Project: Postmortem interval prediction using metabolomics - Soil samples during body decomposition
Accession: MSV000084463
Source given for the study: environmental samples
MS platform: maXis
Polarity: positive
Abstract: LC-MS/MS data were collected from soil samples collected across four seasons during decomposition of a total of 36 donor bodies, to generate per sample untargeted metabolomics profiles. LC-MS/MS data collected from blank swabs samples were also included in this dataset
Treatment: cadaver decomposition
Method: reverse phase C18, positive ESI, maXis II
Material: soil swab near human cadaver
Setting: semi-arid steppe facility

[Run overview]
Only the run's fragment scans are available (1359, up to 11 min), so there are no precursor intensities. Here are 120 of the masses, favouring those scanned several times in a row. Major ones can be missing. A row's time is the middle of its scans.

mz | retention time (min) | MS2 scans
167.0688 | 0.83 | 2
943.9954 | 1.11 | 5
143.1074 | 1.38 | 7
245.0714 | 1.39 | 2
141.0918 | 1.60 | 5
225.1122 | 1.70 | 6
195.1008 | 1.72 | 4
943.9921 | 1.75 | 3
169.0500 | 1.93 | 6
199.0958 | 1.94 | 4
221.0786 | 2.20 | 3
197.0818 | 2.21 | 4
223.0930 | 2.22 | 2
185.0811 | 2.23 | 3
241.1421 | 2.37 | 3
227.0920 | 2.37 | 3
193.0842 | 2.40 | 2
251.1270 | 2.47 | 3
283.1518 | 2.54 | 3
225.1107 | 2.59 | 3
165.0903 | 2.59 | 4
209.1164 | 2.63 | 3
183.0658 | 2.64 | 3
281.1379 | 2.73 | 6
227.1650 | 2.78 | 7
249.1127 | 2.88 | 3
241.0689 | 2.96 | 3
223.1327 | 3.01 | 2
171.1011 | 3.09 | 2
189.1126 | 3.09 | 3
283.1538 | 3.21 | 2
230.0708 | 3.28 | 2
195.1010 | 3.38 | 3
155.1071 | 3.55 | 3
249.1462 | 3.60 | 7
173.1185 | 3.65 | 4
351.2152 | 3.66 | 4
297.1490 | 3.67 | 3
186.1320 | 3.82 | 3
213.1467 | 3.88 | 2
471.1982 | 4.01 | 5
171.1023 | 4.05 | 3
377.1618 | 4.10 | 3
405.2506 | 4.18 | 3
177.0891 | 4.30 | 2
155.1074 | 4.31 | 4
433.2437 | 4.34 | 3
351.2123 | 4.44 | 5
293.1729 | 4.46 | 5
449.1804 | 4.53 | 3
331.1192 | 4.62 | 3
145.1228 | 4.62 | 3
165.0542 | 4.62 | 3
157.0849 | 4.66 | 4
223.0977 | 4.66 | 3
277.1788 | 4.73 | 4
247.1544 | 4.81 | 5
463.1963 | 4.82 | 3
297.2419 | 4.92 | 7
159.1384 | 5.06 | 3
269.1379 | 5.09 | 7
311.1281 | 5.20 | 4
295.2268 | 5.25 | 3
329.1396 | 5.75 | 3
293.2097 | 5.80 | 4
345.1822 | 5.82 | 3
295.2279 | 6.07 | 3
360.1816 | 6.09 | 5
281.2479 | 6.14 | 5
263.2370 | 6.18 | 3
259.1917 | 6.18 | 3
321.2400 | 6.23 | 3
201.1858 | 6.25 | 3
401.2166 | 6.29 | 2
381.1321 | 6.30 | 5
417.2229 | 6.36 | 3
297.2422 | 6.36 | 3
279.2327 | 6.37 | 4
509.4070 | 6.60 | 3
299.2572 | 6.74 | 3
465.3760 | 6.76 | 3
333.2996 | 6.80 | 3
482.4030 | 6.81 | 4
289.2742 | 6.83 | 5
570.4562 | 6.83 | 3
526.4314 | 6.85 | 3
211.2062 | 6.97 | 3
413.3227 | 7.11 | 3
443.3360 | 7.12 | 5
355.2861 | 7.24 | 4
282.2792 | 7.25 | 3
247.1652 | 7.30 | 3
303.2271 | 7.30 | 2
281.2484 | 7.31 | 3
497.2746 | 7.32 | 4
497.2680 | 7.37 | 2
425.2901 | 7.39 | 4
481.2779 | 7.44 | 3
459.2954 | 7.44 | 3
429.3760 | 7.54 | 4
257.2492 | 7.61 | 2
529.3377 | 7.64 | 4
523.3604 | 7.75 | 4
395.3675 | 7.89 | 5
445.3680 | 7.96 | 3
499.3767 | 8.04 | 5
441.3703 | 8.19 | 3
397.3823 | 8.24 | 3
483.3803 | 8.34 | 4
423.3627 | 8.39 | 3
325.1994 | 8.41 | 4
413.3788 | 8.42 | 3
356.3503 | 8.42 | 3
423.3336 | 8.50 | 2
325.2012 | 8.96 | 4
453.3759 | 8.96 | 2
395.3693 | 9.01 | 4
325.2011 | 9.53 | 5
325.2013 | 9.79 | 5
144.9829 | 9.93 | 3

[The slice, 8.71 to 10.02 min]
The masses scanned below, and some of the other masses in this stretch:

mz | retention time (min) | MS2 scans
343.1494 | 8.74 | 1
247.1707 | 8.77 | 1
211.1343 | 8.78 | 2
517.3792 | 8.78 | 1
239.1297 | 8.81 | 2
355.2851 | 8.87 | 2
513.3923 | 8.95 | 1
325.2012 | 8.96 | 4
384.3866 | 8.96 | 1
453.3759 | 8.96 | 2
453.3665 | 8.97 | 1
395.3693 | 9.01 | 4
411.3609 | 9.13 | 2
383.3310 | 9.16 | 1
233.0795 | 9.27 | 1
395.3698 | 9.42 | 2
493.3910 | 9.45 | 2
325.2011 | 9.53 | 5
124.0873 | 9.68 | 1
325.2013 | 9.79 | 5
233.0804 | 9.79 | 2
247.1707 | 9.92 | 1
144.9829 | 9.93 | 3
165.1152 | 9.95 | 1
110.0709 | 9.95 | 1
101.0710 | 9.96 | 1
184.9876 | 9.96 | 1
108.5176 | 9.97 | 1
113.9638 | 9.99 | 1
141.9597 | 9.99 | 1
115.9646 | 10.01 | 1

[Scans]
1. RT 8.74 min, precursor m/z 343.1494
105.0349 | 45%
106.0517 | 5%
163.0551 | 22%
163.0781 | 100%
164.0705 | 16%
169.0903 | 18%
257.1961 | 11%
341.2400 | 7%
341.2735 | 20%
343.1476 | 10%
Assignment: Best ion formula, uncertain: C20H23O5+. A better scan would help confirm this. Much of the strong signal is not assigned to this ion.

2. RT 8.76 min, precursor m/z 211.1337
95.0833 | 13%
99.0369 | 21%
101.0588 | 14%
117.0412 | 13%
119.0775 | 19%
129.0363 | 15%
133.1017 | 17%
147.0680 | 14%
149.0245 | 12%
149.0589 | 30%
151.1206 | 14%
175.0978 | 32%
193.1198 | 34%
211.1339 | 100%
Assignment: Best ion formula, uncertain: C12H19O3+. A better scan would help confirm this.

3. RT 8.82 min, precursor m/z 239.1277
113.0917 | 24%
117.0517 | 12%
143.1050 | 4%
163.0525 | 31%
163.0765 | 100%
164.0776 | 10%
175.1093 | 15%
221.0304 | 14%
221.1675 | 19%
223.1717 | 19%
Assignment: The ion is C13H19O4+. A better scan would help confirm this.

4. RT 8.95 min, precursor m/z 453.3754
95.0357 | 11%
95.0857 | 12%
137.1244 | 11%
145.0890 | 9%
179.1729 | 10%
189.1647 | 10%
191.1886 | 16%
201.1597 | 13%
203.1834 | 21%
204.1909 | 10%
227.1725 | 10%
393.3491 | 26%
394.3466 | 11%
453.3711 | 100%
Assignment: Best ion formula, uncertain: C31H49O2+. A better scan would help confirm this.

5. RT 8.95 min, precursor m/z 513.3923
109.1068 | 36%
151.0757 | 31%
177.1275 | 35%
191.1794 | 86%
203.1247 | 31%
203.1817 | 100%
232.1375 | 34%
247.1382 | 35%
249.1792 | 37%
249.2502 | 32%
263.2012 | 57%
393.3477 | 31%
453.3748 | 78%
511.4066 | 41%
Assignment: Best ion formula, uncertain: C33H53O4+.
Peak formulas, by exact mass:
453.3748 C31H49O2+ loss of C2H4O2
393.3477 C29H45+
263.2012 C17H27O2+
203.1817 C15H23+
191.1794 C14H23+
177.1275 C12H17O+
151.0757 C9H11O2+

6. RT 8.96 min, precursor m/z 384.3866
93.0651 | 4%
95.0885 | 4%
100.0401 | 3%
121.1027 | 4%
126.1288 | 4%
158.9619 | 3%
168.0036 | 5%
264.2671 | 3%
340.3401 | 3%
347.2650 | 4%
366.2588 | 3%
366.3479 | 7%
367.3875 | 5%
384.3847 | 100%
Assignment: Best ion formula, uncertain: C24H50NO2+. A better scan would help confirm this.

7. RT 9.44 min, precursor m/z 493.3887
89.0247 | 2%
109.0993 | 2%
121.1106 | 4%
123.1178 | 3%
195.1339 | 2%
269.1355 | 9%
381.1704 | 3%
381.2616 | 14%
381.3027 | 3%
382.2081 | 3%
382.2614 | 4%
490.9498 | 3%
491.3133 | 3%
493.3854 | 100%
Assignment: Ion C28H54NaO5+, likely [M+Na]+ of C28H54O5; structure open. A better scan would help confirm this.
Peak formulas, by exact mass:
493.3854 C28H54NaO5+ (precursor)
381.3027 C23H41O4+
381.2616 C20H38NaO5+
195.1339 C10H20NaO2+
123.1178 C9H15+
89.0247 C3H5O3+
Candidates for C28H54O5 [M+Na]+, with the chance of each:
2-ethylhexyl 6-[6-(2-ethylhexoxy)-6-oxohexoxy]hexanoate, CCCCC(CC)COC(=O)CCCCCOCCCCCC(=O)OCC(CC)CCCC: 0.15
not listed: 0.85

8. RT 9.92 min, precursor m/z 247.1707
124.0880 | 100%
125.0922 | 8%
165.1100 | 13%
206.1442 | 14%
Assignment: Best ion formula, uncertain: C16H23O2+. A better scan would help confirm this.

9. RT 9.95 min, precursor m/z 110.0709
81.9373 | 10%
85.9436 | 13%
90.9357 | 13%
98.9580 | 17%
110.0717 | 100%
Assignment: Best ion formula, uncertain: C5H8N3+.

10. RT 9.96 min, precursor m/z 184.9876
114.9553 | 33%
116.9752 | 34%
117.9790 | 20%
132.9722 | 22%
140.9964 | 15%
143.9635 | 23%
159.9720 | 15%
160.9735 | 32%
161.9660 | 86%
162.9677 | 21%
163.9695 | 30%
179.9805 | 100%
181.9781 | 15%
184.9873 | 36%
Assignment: Reads as inorganic or metal-containing ion.

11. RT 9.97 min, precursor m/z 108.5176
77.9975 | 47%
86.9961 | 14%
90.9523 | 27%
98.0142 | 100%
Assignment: Reads as inorganic or metal-containing ion. A better scan would help confirm this.

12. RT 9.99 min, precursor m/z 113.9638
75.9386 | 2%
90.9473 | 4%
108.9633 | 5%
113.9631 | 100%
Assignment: Probably not a sample metabolite as such: iron adduct ion, FeC2H4NO+. A better scan would help confirm this.

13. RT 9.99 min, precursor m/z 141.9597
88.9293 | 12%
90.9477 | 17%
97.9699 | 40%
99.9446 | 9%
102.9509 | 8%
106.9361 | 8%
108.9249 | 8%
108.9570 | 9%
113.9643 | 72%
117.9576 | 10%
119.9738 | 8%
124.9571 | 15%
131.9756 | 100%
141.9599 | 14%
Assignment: Reads as inorganic or metal-containing ion.

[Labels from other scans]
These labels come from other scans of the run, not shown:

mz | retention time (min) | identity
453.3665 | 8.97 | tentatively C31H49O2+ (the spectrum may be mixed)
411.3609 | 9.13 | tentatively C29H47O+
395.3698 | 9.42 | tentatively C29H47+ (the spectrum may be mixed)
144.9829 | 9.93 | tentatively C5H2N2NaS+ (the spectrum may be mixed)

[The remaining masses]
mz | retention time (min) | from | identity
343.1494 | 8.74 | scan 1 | tentatively C20H23O5+ (the spectrum may be mixed)
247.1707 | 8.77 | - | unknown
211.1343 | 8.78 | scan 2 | tentatively C12H19O3+
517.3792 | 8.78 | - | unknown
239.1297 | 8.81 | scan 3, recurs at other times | probably C13H19O4+ (perhaps background, or a peak's tail)
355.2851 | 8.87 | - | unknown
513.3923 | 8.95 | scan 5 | tentatively C33H53O4+
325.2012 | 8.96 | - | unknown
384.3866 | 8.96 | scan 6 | tentatively C24H50NO2+
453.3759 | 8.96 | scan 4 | tentatively C31H49O2+
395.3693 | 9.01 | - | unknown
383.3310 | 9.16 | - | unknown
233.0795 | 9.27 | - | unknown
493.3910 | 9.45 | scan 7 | probably C28H54O5 [M+Na]+
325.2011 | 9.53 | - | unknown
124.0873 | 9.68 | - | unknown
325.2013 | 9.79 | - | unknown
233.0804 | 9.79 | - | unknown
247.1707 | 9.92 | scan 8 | tentatively C16H23O2+
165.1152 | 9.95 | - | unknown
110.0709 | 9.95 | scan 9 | tentatively C5H8N3+
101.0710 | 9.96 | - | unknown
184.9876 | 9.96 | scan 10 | probably an inorganic or metal-containing ion
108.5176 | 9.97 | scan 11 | probably an inorganic or metal-containing ion
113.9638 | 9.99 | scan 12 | probably an iron adduct ion
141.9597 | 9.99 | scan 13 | probably an inorganic or metal-containing ion
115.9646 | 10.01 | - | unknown